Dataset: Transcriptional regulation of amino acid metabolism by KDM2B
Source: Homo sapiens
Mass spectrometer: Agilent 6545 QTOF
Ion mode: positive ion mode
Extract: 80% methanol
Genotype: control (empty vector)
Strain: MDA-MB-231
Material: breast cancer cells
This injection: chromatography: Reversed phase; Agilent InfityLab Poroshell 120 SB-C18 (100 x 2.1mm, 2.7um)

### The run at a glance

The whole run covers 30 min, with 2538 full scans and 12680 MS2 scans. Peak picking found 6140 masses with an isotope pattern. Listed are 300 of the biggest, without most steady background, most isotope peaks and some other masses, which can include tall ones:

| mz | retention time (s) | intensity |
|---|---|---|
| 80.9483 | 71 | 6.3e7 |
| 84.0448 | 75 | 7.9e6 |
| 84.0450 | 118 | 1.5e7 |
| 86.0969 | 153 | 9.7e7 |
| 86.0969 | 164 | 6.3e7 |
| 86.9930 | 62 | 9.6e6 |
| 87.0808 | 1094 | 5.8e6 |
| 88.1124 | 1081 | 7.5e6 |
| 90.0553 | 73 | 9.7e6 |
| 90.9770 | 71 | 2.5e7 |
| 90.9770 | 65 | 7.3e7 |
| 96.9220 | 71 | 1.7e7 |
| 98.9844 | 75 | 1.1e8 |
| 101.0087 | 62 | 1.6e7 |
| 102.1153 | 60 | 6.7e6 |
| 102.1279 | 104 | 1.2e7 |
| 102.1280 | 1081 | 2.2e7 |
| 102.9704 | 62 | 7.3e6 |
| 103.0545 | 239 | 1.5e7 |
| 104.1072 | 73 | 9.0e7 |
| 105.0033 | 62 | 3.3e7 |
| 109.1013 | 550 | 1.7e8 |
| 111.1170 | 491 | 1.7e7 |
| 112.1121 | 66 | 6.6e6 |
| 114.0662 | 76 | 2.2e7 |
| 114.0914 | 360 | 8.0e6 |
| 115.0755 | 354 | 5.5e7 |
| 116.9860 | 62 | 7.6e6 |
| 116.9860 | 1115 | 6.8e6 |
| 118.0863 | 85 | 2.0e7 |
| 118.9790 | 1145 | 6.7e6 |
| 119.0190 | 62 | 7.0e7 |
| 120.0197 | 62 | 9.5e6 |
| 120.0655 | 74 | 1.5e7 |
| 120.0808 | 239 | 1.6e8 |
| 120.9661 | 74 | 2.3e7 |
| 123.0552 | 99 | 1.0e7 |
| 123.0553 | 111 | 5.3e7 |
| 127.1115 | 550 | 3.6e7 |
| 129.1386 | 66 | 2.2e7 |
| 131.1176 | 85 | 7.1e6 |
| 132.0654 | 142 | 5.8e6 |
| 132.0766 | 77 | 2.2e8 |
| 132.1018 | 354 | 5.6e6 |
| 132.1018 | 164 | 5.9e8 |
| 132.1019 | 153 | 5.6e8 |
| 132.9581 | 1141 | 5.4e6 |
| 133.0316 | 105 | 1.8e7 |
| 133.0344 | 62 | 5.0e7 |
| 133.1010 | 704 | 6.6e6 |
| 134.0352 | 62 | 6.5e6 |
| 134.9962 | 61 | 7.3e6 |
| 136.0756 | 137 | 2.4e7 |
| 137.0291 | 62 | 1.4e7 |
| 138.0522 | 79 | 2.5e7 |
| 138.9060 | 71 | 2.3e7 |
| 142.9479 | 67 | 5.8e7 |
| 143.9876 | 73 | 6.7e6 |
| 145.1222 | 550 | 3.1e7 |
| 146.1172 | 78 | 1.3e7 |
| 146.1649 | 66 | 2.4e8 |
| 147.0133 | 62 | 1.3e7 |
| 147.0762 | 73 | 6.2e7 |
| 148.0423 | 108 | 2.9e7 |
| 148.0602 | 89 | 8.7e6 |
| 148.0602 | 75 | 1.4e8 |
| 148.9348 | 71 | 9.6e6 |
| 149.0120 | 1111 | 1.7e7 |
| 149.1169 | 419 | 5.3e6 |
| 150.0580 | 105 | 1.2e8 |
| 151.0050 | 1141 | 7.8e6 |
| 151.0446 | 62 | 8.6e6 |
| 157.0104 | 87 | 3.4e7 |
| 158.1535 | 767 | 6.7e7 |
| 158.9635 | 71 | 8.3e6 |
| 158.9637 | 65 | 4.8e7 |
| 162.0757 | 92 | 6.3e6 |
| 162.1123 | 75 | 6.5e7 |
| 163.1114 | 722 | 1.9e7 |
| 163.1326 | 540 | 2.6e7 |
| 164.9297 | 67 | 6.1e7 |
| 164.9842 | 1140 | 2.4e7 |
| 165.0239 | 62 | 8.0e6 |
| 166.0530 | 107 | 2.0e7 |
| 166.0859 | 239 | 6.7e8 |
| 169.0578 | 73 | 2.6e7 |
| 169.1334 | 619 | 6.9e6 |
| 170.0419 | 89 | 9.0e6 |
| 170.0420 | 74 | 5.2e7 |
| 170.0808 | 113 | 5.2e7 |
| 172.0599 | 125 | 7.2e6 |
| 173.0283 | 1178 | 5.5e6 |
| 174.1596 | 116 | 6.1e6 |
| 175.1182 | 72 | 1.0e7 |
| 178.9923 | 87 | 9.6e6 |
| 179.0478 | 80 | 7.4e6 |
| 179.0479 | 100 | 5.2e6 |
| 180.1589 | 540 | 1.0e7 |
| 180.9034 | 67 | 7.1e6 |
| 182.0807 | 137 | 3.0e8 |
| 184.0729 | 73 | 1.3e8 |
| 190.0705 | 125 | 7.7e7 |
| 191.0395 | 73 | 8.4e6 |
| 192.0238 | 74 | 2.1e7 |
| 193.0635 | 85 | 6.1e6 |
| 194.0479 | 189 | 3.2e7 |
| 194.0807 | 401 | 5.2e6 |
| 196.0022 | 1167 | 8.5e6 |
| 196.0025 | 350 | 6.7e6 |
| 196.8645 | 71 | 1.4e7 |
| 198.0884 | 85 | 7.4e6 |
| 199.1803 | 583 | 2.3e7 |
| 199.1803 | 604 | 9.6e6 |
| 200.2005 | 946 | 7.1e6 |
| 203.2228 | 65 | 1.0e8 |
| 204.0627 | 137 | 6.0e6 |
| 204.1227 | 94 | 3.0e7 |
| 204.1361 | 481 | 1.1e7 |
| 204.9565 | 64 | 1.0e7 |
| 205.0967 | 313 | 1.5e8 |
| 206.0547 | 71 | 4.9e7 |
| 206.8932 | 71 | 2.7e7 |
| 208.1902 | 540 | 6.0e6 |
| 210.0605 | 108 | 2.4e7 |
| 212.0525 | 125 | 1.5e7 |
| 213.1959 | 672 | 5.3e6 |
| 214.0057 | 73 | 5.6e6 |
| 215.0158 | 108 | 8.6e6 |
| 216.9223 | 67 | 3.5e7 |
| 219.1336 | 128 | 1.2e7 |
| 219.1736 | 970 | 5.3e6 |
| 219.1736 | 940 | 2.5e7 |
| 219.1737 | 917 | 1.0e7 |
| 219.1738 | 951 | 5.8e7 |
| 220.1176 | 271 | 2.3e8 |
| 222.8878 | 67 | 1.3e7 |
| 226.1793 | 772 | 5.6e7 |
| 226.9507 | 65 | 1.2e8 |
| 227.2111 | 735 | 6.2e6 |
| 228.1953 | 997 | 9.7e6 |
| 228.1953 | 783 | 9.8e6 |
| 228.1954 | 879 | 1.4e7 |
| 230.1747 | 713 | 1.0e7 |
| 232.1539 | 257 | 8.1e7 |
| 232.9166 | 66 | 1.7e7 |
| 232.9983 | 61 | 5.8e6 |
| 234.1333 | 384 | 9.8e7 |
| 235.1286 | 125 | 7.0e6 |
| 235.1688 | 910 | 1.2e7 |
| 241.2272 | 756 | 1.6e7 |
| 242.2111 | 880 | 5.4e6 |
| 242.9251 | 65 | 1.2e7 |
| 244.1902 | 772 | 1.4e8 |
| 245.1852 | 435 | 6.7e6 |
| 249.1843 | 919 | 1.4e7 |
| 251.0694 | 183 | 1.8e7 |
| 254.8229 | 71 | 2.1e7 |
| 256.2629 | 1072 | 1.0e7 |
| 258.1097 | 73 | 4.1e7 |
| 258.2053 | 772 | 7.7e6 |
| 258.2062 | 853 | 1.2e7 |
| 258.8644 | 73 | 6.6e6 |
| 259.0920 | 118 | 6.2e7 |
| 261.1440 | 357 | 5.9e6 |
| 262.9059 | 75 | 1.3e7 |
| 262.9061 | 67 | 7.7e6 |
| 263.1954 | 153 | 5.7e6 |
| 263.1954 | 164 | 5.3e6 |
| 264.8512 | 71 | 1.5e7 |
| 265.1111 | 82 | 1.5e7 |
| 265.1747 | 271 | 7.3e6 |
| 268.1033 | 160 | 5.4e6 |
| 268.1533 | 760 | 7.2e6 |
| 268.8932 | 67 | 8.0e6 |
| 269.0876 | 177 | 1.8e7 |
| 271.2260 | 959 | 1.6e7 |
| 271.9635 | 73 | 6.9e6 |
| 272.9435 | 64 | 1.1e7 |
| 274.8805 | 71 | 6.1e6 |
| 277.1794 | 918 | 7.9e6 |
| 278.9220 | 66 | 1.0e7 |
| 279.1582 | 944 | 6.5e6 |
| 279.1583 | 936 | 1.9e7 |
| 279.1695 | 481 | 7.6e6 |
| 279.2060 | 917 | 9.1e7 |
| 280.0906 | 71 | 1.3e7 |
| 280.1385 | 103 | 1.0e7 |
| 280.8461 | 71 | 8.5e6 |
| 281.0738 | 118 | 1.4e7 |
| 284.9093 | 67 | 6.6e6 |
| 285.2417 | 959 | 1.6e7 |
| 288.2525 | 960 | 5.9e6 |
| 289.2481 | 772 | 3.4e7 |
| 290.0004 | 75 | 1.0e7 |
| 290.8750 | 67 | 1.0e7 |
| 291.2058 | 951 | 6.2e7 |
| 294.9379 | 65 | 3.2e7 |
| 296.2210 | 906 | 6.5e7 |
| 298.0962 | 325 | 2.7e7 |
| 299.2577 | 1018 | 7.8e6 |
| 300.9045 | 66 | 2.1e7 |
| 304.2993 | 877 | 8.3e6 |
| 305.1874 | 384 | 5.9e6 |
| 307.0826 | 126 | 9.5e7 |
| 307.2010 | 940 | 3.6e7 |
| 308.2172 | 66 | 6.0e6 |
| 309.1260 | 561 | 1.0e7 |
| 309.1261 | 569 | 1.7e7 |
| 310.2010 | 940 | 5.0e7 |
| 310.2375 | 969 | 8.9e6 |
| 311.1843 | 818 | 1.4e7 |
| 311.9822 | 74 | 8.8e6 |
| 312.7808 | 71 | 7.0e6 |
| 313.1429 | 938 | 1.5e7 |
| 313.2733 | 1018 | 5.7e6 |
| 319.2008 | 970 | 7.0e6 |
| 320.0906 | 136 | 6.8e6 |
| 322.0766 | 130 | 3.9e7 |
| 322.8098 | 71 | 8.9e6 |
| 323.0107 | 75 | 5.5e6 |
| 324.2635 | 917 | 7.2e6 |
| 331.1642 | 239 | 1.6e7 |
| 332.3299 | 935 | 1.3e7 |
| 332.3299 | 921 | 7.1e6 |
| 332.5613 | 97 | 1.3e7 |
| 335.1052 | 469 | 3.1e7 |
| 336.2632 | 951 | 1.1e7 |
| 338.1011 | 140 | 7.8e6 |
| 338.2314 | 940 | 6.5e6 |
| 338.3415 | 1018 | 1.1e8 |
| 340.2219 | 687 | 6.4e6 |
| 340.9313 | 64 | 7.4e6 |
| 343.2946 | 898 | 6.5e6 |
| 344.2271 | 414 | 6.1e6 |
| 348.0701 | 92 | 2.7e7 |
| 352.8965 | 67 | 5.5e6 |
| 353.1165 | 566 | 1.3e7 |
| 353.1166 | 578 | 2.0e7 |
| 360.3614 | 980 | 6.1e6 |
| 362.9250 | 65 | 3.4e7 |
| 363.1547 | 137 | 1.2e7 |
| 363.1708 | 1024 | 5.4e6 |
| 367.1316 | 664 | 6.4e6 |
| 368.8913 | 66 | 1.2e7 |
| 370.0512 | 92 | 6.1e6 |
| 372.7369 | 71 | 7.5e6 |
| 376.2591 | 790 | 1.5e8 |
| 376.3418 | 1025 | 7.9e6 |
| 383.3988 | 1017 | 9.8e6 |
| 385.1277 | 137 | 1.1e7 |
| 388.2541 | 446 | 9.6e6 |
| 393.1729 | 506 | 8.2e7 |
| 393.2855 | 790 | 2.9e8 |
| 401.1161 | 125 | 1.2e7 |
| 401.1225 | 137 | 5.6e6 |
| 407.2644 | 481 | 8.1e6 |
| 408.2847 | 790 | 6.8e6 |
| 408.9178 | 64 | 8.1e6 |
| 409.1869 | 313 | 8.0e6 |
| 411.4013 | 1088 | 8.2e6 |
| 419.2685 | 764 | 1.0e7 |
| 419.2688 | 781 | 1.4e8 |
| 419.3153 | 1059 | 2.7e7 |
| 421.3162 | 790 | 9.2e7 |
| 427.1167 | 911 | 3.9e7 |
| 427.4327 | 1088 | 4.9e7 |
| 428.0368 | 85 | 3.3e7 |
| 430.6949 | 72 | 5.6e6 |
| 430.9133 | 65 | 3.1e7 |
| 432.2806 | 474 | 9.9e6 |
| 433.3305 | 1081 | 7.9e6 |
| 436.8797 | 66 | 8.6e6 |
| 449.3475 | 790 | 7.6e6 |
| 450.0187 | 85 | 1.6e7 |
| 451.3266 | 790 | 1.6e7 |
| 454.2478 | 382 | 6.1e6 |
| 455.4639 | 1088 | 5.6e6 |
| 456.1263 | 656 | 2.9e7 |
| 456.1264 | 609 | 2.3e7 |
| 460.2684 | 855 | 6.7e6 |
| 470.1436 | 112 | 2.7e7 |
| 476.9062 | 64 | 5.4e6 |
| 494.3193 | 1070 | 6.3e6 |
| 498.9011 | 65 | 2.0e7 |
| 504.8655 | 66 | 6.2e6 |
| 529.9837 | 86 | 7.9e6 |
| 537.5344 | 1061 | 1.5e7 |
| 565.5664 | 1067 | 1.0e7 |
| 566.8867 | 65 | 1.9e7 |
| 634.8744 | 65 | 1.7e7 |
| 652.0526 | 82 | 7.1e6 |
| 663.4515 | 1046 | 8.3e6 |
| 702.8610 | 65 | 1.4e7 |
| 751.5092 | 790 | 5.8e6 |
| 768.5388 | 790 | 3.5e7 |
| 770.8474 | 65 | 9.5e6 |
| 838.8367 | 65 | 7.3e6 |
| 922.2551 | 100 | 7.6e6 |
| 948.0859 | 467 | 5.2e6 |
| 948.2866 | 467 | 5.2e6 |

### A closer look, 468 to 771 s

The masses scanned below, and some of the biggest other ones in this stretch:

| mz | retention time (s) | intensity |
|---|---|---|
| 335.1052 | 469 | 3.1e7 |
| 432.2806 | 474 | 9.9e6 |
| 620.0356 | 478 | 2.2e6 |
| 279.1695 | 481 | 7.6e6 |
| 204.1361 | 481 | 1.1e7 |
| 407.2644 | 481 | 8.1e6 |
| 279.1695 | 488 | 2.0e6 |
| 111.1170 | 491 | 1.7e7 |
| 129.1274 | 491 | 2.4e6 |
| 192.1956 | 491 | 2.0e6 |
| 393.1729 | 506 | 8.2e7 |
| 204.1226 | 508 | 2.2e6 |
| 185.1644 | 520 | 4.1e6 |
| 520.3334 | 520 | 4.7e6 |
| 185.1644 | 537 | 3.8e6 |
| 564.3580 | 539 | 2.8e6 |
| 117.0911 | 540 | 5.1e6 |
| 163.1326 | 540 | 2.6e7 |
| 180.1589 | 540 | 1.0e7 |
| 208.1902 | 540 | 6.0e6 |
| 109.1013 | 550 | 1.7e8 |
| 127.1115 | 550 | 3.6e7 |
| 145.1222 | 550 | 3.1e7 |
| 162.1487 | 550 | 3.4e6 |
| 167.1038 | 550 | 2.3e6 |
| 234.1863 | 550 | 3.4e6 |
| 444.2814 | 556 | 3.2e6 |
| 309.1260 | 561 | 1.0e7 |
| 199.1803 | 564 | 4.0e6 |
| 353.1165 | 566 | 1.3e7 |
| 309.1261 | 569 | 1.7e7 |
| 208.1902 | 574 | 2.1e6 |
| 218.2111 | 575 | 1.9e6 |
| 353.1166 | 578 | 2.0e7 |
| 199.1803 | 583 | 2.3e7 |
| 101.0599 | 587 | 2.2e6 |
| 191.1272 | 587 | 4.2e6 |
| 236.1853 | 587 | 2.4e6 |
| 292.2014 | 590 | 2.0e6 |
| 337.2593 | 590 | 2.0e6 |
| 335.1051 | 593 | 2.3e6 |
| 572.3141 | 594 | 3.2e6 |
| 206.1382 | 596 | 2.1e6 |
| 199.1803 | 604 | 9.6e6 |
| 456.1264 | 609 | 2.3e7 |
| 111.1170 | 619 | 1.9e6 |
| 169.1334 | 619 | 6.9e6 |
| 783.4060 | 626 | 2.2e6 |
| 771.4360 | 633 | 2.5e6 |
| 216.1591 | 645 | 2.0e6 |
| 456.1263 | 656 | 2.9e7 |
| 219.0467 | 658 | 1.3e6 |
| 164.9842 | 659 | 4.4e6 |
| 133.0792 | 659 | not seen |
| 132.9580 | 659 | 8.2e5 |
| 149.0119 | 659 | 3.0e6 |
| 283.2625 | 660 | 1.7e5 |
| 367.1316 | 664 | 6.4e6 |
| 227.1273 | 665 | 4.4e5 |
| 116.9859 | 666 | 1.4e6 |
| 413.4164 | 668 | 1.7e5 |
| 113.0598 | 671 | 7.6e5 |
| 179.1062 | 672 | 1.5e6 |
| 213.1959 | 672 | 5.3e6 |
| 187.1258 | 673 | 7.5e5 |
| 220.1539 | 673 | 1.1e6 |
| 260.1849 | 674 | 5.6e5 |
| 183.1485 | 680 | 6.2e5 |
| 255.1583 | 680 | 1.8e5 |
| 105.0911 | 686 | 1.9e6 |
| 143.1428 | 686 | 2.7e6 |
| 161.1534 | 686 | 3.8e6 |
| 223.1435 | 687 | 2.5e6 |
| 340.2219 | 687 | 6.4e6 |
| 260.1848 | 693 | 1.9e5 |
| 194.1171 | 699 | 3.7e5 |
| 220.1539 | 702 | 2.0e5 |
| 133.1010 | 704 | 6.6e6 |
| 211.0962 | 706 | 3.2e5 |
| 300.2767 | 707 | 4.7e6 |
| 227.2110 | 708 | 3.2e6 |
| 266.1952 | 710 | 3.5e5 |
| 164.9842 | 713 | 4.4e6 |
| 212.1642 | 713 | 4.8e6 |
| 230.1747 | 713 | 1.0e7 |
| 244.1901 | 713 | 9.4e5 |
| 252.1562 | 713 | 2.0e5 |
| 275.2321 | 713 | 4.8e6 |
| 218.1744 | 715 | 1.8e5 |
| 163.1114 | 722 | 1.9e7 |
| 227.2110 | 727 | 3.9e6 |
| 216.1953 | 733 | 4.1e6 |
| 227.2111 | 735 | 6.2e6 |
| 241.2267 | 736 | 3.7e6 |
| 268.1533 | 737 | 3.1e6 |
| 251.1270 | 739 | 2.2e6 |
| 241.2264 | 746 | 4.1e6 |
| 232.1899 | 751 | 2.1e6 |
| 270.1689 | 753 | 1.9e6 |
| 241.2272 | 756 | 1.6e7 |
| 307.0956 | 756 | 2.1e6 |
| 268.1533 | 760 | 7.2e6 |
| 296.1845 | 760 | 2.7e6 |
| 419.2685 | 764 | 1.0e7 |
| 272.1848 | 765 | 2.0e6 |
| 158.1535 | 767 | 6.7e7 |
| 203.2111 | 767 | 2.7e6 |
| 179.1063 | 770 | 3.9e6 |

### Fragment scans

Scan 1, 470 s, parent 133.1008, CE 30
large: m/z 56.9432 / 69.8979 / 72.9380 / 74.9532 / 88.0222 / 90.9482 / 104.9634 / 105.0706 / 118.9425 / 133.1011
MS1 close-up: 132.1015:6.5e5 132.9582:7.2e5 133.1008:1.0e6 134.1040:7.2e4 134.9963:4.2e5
Composition C10H13+; not identified further. Much of the strong signal is not assigned to this ion.

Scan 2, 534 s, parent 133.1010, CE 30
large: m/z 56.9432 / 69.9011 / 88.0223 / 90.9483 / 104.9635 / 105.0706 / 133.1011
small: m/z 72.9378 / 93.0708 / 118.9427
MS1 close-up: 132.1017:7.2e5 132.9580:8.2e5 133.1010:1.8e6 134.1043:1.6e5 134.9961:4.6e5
Composition C10H13+; not identified further. (p = 0.99).
Annotated peaks: 93.0708: C7H9+ (C3H4 lost) | 105.0706: C8H9+ (C2H4 lost) | 133.1011: precursor

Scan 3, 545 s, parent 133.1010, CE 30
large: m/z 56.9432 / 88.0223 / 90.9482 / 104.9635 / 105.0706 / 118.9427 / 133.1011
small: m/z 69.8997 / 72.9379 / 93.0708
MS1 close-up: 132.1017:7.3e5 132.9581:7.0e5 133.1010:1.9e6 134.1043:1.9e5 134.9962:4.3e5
Composition C10H13+; not identified further. (p = 0.99).
Annotated peaks: 93.0708: C7H9+ (C3H4 lost) | 105.0706: C8H9+ (C2H4 lost) | 133.1011: precursor

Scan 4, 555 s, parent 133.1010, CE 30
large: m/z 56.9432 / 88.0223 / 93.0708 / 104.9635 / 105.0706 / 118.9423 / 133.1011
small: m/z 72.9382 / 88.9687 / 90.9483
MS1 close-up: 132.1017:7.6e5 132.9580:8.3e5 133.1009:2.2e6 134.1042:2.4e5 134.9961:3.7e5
Composition C10H13+; not identified further. (p = 0.99).
Annotated peaks: 93.0708: C7H9+ (C3H4 lost) | 105.0706: C8H9+ (C2H4 lost) | 133.1011: precursor

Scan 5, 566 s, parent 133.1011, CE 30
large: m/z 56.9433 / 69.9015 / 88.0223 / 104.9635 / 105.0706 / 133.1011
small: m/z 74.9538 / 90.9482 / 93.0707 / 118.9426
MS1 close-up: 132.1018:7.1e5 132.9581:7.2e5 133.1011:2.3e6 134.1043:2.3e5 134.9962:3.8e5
Composition C10H13+; not identified further. (p = 0.99).
Annotated peaks: 93.0707: C7H9+ (C3H4 lost) | 105.0706: C8H9+ (C2H4 lost) | 133.1011: precursor

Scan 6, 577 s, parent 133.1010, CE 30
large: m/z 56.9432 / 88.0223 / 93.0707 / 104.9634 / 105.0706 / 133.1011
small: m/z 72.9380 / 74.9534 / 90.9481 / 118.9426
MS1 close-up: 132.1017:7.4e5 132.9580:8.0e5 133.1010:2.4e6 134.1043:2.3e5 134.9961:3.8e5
Composition C10H13+; not identified further. (p = 0.99).
Annotated peaks: 93.0707: C7H9+ (C3H4 lost) | 105.0706: C8H9+ (C2H4 lost) | 133.1011: precursor

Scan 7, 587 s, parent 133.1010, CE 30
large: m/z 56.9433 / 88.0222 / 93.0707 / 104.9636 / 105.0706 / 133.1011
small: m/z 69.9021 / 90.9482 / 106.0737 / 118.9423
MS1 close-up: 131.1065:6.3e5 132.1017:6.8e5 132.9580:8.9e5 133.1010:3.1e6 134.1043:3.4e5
Composition C10H13+; not identified further. (p = 0.99).
Annotated peaks: 93.0707: C7H9+ (C3H4 lost) | 105.0706: C8H9+ (C2H4 lost) | 133.1011: precursor

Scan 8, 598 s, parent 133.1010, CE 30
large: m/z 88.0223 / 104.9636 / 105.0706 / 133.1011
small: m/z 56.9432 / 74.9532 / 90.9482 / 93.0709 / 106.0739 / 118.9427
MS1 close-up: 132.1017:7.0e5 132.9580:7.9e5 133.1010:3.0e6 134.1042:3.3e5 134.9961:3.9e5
Composition C10H13+; not identified further. (p = 0.99).
Annotated peaks: 93.0709: C7H9+ (C3H4 lost) | 105.0706: C8H9+ (C2H4 lost) | 133.1011: precursor

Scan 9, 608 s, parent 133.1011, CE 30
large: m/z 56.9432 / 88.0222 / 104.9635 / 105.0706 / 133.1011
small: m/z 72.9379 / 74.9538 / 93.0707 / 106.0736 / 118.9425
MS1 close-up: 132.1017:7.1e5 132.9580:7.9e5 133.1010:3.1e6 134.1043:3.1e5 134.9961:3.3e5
Composition C10H13+; not identified further. (p = 0.99).
Annotated peaks: 93.0707: C7H9+ (C3H4 lost) | 105.0706: C8H9+ (C2H4 lost) | 133.1011: precursor

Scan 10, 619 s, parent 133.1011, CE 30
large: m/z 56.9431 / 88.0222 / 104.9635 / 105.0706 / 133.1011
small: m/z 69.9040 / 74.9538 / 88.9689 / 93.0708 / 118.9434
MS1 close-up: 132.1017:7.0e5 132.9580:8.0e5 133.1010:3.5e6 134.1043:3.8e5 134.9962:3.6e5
Composition C10H13+; not identified further. (p = 0.99).
Annotated peaks: 93.0708: C7H9+ (C3H4 lost) | 105.0706: C8H9+ (C2H4 lost) | 133.1011: precursor

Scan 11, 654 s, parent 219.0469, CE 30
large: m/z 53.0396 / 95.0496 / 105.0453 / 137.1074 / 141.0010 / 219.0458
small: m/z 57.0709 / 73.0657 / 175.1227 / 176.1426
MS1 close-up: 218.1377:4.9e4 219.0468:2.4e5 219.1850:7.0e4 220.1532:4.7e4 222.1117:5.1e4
Formula candidates: C12H11O2S+ 0.80. If C12H11O2S+: fragment formulas: 141.0010 C6H5O2S+, 95.0496 C6H7O+, 53.0396 C4H5+. Precursor loses C6H6 to 141.0010.

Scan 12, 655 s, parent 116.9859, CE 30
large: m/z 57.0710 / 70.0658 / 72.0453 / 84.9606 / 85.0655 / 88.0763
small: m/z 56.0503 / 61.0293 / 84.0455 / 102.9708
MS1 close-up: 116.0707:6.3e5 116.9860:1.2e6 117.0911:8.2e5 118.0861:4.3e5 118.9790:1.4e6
Precursor loses CH4O to 84.9606.

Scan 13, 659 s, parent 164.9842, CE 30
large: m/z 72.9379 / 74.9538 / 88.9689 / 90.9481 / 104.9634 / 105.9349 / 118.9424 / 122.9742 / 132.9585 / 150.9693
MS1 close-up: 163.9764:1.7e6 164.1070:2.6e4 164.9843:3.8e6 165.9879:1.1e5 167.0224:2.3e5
Reads as inorganic or metal-containing ion. (p = 0.80)

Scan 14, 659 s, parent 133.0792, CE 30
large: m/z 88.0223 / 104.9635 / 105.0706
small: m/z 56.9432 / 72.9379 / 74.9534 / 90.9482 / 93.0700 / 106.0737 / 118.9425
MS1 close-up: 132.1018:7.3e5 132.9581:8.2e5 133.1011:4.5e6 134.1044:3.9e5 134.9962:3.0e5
Best ion formula, uncertain: C5H13N2S+. Much of the strong signal is not assigned to this ion.

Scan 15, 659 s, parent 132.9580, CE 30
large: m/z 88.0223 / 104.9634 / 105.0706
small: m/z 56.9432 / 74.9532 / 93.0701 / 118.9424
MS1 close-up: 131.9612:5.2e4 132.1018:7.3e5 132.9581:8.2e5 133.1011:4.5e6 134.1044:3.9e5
Unassigned. The spectrum may be mixed.

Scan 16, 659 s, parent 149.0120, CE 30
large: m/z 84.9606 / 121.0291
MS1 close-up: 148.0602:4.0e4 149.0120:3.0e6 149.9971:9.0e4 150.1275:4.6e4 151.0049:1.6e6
Reads as inorganic or metal-containing ion. A better scan would help confirm this. (p = 0.78)

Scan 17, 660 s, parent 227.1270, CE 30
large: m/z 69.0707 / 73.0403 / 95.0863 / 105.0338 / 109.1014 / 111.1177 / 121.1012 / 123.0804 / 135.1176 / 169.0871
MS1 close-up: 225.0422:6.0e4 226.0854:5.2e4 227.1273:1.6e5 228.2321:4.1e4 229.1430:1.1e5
C12H19O4+; most likely C12H18O4 as [M+H]+. No structure assigned. (p = 0.96).
Annotated peaks: 69.0707: C5H9+ (C7H10O4 lost) | 95.0863: C7H11+ (C5H8O4 lost) | 105.0338: C7H5O+ | 109.1014: C8H13+ (C4H6O4 lost) | 111.1177: C8H15+ (C4H4O4 lost) | 121.1012: C9H13+ (C3H6O4 lost) | 123.0804: C8H11O+ (C4H8O3 lost) | 135.1176: C10H15+ (C2H4O4 lost) | 169.0871: C9H13O3+ (C3H6O lost)

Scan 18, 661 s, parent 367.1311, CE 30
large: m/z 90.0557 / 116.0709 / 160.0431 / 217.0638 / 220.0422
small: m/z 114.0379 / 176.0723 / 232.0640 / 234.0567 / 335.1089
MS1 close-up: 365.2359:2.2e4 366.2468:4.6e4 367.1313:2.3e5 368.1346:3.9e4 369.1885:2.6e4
[M+H]+ of C17H22N2O5S, probably COC(=O)C(NC(=O)Cc1ccccc1)C1NC(C(=O)O)C(C)(C)S1. (p = 0.72).
Annotated peaks: 90.0557: C3H8NO2+ | 114.0379: C5H8NS+ | 116.0709: C5H10NO2+ | 160.0431: C6H10NO2S+
Chance of each structure for C17H22N2O5S [M+H]+: 72% COC(=O)C(NC(=O)Cc1ccccc1)C1NC(C(=O)O)C(C)(C)S1 | 28% other

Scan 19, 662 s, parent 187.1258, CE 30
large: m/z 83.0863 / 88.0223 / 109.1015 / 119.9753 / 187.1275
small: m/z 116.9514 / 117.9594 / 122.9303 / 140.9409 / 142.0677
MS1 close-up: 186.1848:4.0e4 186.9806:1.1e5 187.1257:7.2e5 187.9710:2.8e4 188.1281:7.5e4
Tentatively 3-cyclohexyl-1,1-dimethylthiourea, CN(C)C(=S)NC1CCCCC1 (C9H18N2S, [M+H]+). (p = 0.61).
Annotated peaks: 83.0863: C6H11+ (C3H8N2S lost) | 88.0223: C3H6NS+ (C6H13N lost) | 109.1015: C8H13+ (CH6N2S lost) | 187.1275: precursor
Chance of each structure for C9H18N2S [M+H]+: 61% 3-cyclohexyl-1,1-dimethylthiourea, CN(C)C(=S)NC1CCCCC1 | 39% other

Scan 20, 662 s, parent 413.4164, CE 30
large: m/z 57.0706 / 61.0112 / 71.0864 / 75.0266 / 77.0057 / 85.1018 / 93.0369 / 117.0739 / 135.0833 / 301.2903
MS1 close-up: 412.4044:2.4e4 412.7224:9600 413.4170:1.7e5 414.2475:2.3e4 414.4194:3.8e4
Fragments with one fitting formula: 85.1018 C6H13+, 57.0706 C4H9+.

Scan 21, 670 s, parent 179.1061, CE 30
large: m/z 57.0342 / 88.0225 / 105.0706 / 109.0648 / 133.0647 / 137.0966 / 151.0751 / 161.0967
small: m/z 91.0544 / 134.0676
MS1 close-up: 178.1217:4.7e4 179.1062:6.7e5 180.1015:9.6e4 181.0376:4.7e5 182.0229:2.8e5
C11H15O2+; most likely C11H14O2 as [M+H]+. No structure assigned. (p = 0.96).
Annotated peaks: 57.0342: C3H5O+ (C8H10O lost) | 91.0544: C7H7+ (C4H8O2 lost) | 105.0706: C8H9+ (C3H6O2 lost) | 109.0648: C7H9O+ (C4H6O lost) | 133.0647: C9H9O+ (C2H6O lost) | 137.0966: C9H13O+ (C2H2O lost) | 151.0751: C9H11O2+ (C2H4 lost) | 161.0967: C11H13O+ (H2O lost)

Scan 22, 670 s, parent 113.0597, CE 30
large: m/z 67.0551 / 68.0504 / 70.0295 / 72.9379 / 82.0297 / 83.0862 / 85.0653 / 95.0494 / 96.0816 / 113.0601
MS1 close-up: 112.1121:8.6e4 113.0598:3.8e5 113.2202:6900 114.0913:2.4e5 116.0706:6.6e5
C6H9O2+; most likely C6H8O2 as [M+H]+. No structure assigned. (p = 0.97).
Annotated peaks: 67.0551: C5H7+ (CH2O2 lost) | 85.0653: C5H9O+ (CO lost) | 95.0494: C6H7O+ (H2O lost) | 113.0601: precursor
Chance of each structure for C6H8O2 [M+H]+: 20% 1,2-Cyclohexanedione, O=C1CCCCC1=O | 6% 3-Methyl-1,2-cyclopentanedione, CC1CCC(=O)C1=O | 4% 2-Cyclopentenecarboxylic acid, O=C(O)C1C=CCC1 | 70% other

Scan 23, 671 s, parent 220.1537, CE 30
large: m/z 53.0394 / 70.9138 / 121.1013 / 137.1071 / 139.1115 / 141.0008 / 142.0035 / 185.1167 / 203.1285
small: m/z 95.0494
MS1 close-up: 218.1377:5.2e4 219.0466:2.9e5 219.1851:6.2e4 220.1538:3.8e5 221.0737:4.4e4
C10H22NO4+; most likely C10H18O4 as [M+NH4]+. No structure assigned. (p = 0.98).
Annotated peaks: 53.0394: C4H5+ | 95.0494: C6H7O+ | 121.1013: C9H13+ | 139.1115: C9H15O+ | 203.1285: C10H19O4+ (NH3 lost)
Chance of each structure for C10H18O4 [M+NH4]+: 6% Sebacic acid, O=C(O)CCCCCCCCC(=O)O | 94% other

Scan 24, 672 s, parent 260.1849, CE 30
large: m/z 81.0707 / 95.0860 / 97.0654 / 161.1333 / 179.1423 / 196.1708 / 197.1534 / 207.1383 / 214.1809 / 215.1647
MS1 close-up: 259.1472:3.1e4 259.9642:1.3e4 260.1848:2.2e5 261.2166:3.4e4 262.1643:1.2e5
Composition C13H26NO4+; not identified further. (p = 0.99).
Annotated peaks: 81.0707: C6H9+ (C7H17NO4 lost) | 95.0860: C7H11+ (C6H15NO4 lost) | 97.0654: C6H9O+ (C7H17NO3 lost) | 161.1333: C12H17+ | 196.1708: C12H22NO+ (CH2O2 + H2O lost) | 197.1534: C12H21O2+ (CH5NO2 lost) | 207.1383: C13H19O2+ (2 H2O + NH3 lost) | 214.1809: C12H24NO2+ (CH2O2 lost) | 215.1647: C12H23O3+ (CH3NO lost)

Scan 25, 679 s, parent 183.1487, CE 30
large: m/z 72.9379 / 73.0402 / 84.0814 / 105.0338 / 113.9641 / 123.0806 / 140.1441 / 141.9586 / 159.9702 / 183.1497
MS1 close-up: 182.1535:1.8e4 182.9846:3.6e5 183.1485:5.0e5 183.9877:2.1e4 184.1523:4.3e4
C10H19N2O+; most likely C10H18N2O as [M+H]+. No structure assigned. (p = 0.81).
Annotated peaks: 73.0402: C2H5N2O+ (C8H14 lost) | 84.0814: C5H10N+ (C5H9NO lost) | 123.0806: C8H11O+ (C2H8N2 lost) | 140.1441: C9H18N+ (HNCO lost) | 183.1497: precursor

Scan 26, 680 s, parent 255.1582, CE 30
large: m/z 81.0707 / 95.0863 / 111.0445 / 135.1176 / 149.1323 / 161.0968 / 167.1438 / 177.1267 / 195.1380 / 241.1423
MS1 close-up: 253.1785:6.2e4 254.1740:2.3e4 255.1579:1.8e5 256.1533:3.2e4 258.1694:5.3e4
Composition C14H23O4+; not identified further. (p = 0.99).
Annotated peaks: 81.0707: C6H9+ (C8H14O4 lost) | 95.0863: C7H11+ (C7H12O4 lost) | 111.0445: C6H7O2+ (C8H16O2 lost) | 135.1176: C10H15+ (C4H8O4 lost) | 149.1323: C11H17+ (C3H6O4 lost) | 161.0968: C11H13O+ | 167.1438: C11H19O+ (C3H4O3 lost) | 195.1380: C12H19O2+ (C2H4O2 lost)

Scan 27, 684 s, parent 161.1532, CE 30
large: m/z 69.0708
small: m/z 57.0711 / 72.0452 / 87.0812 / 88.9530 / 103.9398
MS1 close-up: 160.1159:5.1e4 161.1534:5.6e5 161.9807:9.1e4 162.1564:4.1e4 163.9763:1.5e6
Composition C9H21O2+; not identified further. This ion alone may not settle the call. (p = 0.98).
Annotated peaks: 57.0711: C4H9+ (C5H12O2 lost) | 69.0708: C5H9+ | 87.0812: C5H11O+ (C4H10O lost)

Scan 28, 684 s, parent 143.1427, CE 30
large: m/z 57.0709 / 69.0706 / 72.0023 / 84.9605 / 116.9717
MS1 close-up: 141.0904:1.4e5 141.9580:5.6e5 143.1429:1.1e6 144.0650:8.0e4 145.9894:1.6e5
Composition C9H19O+; not identified further. (p = 1.00).
Annotated peaks: 57.0709: C4H9+ (C5H10O lost) | 69.0706: C5H9+ (C4H10O lost)
Chance of each structure for C9H18O [M+H]+: 6% nonanal, CCCCCCCCC=O | 4% 3,3,5-Trimethylcyclohexanol, CC1CC(O)CC(C)(C)C1 | 3% 2,6-Dimethylhept-5-en-1-ol, CC(C)=CCCC(C)CO | 87% other

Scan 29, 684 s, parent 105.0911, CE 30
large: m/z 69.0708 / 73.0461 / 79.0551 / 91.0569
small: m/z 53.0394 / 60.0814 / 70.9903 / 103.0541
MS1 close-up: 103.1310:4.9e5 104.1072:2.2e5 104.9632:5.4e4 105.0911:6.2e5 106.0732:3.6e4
C5H13O2+; most likely C5H12O2 as [M+H]+. No structure assigned. (p = 0.94).
Annotated peaks: 53.0394: C4H5+ | 69.0708: C5H9+ (2 H2O lost)
Chance of each structure for C5H12O2 [M+H]+: 35% neopentyl glycol, CC(C)(CO)CO | 6% 1,5-Pentanediol, OCCCCCO | 3% CC(O)CC(C)O | 3% 3-methylbutane-1,2-diol, CC(C)C(O)CO | 3% pentane-1,2-diol, CCCC(O)CO | 50% other

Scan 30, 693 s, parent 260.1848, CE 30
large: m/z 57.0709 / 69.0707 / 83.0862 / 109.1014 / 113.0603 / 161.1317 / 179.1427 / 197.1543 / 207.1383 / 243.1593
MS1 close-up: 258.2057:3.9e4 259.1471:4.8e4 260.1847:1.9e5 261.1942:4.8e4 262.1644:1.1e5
C13H26NO4+; most likely C13H22O4 as [M+NH4]+. No structure assigned. (p = 0.94).
Annotated peaks: 57.0709: C4H9+ | 69.0707: C5H9+ (C8H17NO4 lost) | 83.0862: C6H11+ (C7H15NO4 lost) | 109.1014: C8H13+ (C5H13NO4 lost) | 113.0603: C6H9O2+ (C7H17NO2 lost) | 179.1427: C12H19O+ | 197.1543: C12H21O2+ (CH5NO2 lost) | 207.1383: C13H19O2+ (2 H2O + NH3 lost) | 243.1593: C13H23O4+ (NH3 lost)

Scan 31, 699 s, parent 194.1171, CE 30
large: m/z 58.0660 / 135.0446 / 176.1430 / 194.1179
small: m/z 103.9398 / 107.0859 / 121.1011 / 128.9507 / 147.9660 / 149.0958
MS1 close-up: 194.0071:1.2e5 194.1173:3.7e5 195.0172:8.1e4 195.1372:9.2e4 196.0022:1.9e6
Composition C11H16NO2+; not identified further. (p = 0.96).
Annotated peaks: 58.0660: C3H8N+ (C8H8O2 lost) | 107.0859: C8H11+ (C3H5NO2 lost) | 121.1011: C9H13+ (C2H3NO2 lost) | 135.0446: C8H7O2+ (C3H9N lost) | 149.0958: C10H13O+ (CH3NO lost) | 194.1179: precursor
Chance of each structure for C11H15NO2 [M+H]+: 15% 1,3-Benzodioxolylbutanamine, CCC(N)Cc1ccc2c(c1)OCO2 | 5% CC(N)CCc1ccc2cc1OCO2 | 80% other

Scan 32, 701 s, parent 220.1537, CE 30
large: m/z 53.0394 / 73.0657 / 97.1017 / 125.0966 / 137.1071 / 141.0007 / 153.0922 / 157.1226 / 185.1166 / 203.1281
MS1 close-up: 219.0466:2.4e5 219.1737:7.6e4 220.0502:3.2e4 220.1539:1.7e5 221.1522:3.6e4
C10H22NO4+; most likely C10H18O4 as [M+NH4]+. No structure assigned. (p = 0.96).
Annotated peaks: 53.0394: C4H5+ | 73.0657: C4H9O+ (C6H13NO3 lost) | 97.1017: C7H13+ (C3H9NO4 lost) | 125.0966: C8H13O+ | 153.0922: C9H13O2+ | 157.1226: C9H17O2+ (CH5NO2 lost) | 203.1281: C10H19O4+ (NH3 lost)
Chance of each structure for C10H18O4 [M+NH4]+: 11% COC(=O)CCCCCCCC(=O)O | 6% Sebacic acid, O=C(O)CCCCCCCCC(=O)O | 83% other

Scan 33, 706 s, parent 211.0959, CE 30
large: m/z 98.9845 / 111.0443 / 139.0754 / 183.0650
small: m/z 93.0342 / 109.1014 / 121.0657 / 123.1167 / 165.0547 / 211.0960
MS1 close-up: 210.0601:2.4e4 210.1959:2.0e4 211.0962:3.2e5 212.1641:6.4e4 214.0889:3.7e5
C11H15O4+; most likely C11H14O4 as [M+H]+. No structure assigned. (p = 0.99).
Annotated peaks: 93.0342: C6H5O+ (C5H10O3 lost) | 109.1014: C8H13+ (C3H2O4 lost) | 111.0443: C6H7O2+ (C5H8O2 lost) | 121.0657: C8H9O+ (C3H6O3 lost) | 123.1167: C9H15+ (C2O4 lost) | 139.0754: C8H11O2+ (C3H4O2 lost) | 165.0547: C9H9O3+ (C2H6O lost) | 183.0650: C9H11O4+ (C2H4 lost) | 211.0960: precursor

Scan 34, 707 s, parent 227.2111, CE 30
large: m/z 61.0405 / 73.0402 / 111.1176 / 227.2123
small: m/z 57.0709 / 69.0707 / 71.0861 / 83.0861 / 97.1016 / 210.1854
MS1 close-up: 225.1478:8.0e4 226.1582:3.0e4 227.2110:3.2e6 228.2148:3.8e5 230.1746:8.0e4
C13H27N2O+; most likely C13H26N2O as [M+H]+. No structure assigned. (p = 0.70).
Annotated peaks: 57.0709: C4H9+ (C9H18N2O lost) | 69.0707: C5H9+ (C8H18N2O lost) | 71.0861: C5H11+ (C8H16N2O lost) | 73.0402: C2H5N2O+ (C11H22 lost) | 83.0861: C6H11+ (C7H16N2O lost) | 97.1016: C7H13+ (C6H14N2O lost) | 111.1176: C8H15+ (C5H12N2O lost) | 210.1854: C13H24NO+ (NH3 lost) | 227.2123: precursor

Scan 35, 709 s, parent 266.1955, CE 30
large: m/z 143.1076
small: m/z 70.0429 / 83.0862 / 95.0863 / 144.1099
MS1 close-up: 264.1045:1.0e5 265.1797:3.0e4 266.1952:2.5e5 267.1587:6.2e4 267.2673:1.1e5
C12H28NO5+; most likely C12H24O5 as [M+NH4]+. No structure assigned. (p = 0.98).
Annotated peaks: 95.0863: C7H11+ | 143.1076: C8H15O2+
Chance of each structure for C12H24O5 [M+NH4]+: 45% 2-[2-(2-hydroxyethoxy)ethoxy]ethyl hexanoate, CCCCCC(=O)OCCOCCOCCO | 55% other

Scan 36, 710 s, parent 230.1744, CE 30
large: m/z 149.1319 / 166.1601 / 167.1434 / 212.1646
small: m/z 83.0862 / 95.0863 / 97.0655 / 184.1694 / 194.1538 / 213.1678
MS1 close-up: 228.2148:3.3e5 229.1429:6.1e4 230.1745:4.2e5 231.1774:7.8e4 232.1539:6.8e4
C12H24NO3+; most likely C12H23NO3 as [M+H]+. No structure assigned. (p = 0.97). Likely class: Fatty Acyls.
Annotated peaks: 83.0862: C6H11+ (C6H13NO3 lost) | 95.0863: C7H11+ (C5H13NO3 lost) | 97.0655: C6H9O+ (C6H15NO2 lost) | 166.1601: C11H20N+ (CH2O2 + H2O lost) | 167.1434: C11H19O+ (CH5NO2 lost) | 184.1694: C11H22NO+ (CH2O2 lost) | 194.1538: C12H20NO+ (2 H2O lost) | 212.1646: C12H22NO2+ (H2O lost)
Chance of each structure for C12H23NO3 [M+H]+: 21% 12-amino-12-oxododecanoic acid, NC(=O)CCCCCCCCCCC(=O)O (in silico) | 79% other

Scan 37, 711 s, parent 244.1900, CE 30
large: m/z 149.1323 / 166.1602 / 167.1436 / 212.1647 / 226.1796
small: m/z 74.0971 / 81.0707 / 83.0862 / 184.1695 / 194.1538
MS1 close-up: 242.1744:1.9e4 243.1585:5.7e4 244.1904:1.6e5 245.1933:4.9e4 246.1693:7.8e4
C13H26NO3+; most likely C13H25NO3 as [M+H]+. No structure assigned. (p = 0.97).
Annotated peaks: 74.0971: C4H12N+ (C9H14O3 lost) | 81.0707: C6H9+ (C7H17NO3 lost) | 83.0862: C6H11+ (C7H15NO3 lost) | 149.1323: C11H17+ | 166.1602: C11H20N+ (C2H6O3 lost) | 167.1436: C11H19O+ (C2H7NO2 lost) | 184.1695: C11H22NO+ (C2H4O2 lost) | 194.1538: C12H20NO+ | 212.1647: C12H22NO2+ (CH4O lost)

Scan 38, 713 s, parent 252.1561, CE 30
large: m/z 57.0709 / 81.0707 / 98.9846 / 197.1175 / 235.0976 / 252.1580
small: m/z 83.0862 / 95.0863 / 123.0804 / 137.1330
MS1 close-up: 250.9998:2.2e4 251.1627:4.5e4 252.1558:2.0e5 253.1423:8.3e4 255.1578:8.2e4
Appears at about the same time as scan 36, and together they fit one molecule, C12H23NO3, as [M+H]+ there and [M+Na]+ here. So this ion is probably C12H23NNaO3+.
Annotated peaks: 57.0709: C4H9+ (C8H14NNaO3 lost) | 81.0707: C6H9+ (C6H14NNaO3 lost) | 83.0862: C6H11+ (C6H12NNaO3 lost) | 95.0863: C7H11+ (C5H12NNaO3 lost) | 123.0804: C8H11O+ | 137.1330: C10H17+ (C2H6NNaO3 lost) | 197.1175: C11H17O3+ | 252.1580: precursor

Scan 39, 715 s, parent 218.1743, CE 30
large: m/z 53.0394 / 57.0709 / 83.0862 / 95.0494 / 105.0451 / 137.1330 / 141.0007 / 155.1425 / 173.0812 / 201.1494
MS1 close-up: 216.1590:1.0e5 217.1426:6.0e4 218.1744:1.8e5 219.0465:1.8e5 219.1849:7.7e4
C11H24NO3+; most likely C11H20O3 as [M+NH4]+. No structure assigned.

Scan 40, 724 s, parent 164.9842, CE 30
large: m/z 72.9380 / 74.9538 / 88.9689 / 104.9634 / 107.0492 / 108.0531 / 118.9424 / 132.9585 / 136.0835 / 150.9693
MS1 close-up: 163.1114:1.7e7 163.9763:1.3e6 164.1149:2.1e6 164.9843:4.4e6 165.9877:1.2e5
Reads as inorganic or metal-containing ion. (p = 0.80)

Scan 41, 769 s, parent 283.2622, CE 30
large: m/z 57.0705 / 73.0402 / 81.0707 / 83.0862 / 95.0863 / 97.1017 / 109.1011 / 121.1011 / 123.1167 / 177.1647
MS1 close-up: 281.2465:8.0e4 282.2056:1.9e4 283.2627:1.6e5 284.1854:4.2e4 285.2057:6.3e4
C18H35O2+; most likely C18H34O2 as [M+H]+. No structure assigned. (p = 0.77).
Annotated peaks: 57.0705: C4H9+ | 81.0707: C6H9+ | 83.0862: C6H11+ | 95.0863: C7H11+ (C11H24O2 lost) | 97.1017: C7H13+ (C11H22O2 lost) | 109.1011: C8H13+ (C10H22O2 lost) | 121.1011: C9H13+ | 123.1167: C9H15+ (C9H20O2 lost)

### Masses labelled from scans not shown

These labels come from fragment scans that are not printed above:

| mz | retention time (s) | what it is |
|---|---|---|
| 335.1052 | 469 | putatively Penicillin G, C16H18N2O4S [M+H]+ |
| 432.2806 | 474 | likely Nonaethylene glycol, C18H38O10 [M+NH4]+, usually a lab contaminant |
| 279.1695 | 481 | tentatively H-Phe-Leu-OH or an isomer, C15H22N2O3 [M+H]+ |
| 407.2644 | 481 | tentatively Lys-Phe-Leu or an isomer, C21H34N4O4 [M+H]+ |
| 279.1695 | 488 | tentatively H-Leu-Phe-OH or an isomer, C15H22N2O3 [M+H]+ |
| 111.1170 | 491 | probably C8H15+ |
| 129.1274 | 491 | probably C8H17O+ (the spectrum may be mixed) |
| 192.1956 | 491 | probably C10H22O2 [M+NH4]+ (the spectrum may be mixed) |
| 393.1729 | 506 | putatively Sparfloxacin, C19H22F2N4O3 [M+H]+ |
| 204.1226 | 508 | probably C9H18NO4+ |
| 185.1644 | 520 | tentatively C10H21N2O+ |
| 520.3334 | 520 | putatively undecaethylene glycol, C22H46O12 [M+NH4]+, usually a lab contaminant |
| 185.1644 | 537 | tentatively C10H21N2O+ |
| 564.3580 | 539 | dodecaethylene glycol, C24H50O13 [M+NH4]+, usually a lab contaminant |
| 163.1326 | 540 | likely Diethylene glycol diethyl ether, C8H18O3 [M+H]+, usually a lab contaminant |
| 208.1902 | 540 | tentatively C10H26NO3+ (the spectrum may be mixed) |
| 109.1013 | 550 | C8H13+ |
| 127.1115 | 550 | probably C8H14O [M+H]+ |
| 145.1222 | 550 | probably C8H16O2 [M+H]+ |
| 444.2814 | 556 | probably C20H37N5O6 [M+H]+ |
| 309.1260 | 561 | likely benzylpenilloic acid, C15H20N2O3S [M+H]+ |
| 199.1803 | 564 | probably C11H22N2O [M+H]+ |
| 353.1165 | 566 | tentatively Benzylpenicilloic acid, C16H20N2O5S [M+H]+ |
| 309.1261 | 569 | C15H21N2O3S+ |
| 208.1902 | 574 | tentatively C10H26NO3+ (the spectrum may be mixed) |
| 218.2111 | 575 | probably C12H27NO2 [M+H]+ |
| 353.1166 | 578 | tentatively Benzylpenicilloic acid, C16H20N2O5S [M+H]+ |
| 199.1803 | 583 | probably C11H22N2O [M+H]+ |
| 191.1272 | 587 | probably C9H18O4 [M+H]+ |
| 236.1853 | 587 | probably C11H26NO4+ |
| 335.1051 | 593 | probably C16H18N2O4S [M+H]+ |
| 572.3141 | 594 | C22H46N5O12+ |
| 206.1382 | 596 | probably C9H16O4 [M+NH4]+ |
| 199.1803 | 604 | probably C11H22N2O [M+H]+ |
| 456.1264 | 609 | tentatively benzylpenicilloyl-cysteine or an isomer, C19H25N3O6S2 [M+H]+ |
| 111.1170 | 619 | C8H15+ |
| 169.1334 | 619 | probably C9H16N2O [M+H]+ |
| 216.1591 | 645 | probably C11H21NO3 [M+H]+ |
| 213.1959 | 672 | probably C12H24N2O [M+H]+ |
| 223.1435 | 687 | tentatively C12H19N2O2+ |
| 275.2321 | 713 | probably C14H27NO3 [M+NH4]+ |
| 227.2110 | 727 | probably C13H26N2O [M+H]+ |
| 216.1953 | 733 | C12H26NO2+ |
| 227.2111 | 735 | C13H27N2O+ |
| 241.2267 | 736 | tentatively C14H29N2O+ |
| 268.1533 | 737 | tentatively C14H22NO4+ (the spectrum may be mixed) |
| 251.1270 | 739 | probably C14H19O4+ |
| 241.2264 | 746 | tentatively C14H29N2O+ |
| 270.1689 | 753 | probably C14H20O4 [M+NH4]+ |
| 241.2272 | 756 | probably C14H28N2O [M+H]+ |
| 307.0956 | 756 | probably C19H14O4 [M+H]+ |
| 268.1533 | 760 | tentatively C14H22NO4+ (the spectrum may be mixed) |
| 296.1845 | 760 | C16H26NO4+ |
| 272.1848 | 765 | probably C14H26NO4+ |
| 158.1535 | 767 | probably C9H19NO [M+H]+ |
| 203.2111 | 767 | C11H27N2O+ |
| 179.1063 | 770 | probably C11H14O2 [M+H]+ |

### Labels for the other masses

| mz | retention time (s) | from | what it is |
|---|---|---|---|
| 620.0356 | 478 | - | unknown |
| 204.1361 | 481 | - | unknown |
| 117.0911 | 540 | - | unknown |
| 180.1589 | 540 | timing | probably [M+NH4]+ of the molecule that gives 163.1326 (likely Diethylene glycol diethyl ether), usually a lab contaminant |
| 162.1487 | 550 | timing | probably [M+NH4]+ of the molecule that gives 145.1222 (C8H16O2) |
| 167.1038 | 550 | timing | probably [M+Na]+ of the molecule that gives 145.1222 (C8H16O2) |
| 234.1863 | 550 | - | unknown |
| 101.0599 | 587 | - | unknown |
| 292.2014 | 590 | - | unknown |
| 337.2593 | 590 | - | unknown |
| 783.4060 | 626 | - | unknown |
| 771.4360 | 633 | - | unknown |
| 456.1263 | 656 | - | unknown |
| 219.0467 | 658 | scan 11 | unknown |
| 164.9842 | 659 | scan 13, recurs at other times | probably an inorganic or metal-containing ion (perhaps background, or a peak's tail) |
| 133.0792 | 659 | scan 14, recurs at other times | tentatively C5H13N2S+ (the spectrum may be mixed) (not in the survey scan, so doubtful) (perhaps background, or a peak's tail) |
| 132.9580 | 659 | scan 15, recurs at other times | unknown (perhaps background, or a peak's tail) |
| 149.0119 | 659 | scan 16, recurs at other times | probably an inorganic or metal-containing ion (perhaps background, or a peak's tail) |
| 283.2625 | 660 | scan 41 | probably C18H34O2 [M+H]+ |
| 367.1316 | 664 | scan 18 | likely COC(=O)C(NC(=O)Cc1ccccc1)C1NC(C(=O)O)C(C)(C)S1, C17H22N2O5S [M+H]+ |
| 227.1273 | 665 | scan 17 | probably C12H18O4 [M+H]+ |
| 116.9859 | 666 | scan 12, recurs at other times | unknown (perhaps background, or a peak's tail) |
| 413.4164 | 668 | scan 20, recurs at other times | unknown (perhaps background, or a peak's tail) |
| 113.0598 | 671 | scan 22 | probably C6H8O2 [M+H]+ |
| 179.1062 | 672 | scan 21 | probably C11H14O2 [M+H]+ |
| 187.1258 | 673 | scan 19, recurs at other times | tentatively 3-cyclohexyl-1,1-dimethylthiourea, C9H18N2S [M+H]+ (perhaps background, or a peak's tail) |
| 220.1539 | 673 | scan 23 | probably C10H18O4 [M+NH4]+ |
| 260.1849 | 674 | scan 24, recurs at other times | C13H26NO4+ (perhaps background, or a peak's tail) |
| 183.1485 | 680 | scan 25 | probably C10H18N2O [M+H]+ |
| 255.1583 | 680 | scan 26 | C14H23O4+ |
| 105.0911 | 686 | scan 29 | probably C5H12O2 [M+H]+ |
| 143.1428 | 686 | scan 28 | C9H19O+ |
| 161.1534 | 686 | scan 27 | probably C9H21O2+ |
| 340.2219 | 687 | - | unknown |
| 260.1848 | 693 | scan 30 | probably C13H22O4 [M+NH4]+ |
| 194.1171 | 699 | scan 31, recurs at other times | C11H16NO2+ (perhaps background, or a peak's tail) |
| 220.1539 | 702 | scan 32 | probably C10H18O4 [M+NH4]+ |
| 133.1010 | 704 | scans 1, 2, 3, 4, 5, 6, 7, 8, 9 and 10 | probably C10H13+ (the spectrum may be mixed) |
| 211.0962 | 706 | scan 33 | probably C11H14O4 [M+H]+ |
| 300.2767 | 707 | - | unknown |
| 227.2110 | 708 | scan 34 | probably C13H26N2O [M+H]+ |
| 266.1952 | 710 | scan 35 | probably C12H24O5 [M+NH4]+ |
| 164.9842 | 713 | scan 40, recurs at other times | probably an inorganic or metal-containing ion (perhaps background, or a peak's tail) |
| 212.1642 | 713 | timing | probably [M+H-H2O]+ of the molecule that gives 230.1747 (C12H23NO3) |
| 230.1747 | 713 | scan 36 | probably C12H23NO3 [M+H]+ |
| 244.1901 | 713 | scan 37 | probably C13H25NO3 [M+H]+ |
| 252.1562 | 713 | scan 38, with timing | probably [M+Na]+ of the molecule that gives 230.1747 (C12H23NO3) |
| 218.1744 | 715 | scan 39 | probably C11H20O3 [M+NH4]+ |
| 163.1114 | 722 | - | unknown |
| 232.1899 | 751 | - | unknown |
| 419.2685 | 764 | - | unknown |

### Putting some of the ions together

- At 540 s, 2 masses probably come from one molecule, likely Diethylene glycol diethyl ether (C8H18O3), usually a lab contaminant: 163.1326 [M+H]+ and 180.1589 [M+NH4]+.
- At 550 s, 3 masses probably come from one molecule, C8H16O2: 145.1222 [M+H]+, 167.1038 [M+Na]+ and 162.1487 [M+NH4]+.
- At 713 s, 3 masses probably come from one molecule, C12H23NO3: 230.1747 [M+H]+, 252.1562 [M+Na]+ and 212.1642 [M+H-H2O]+.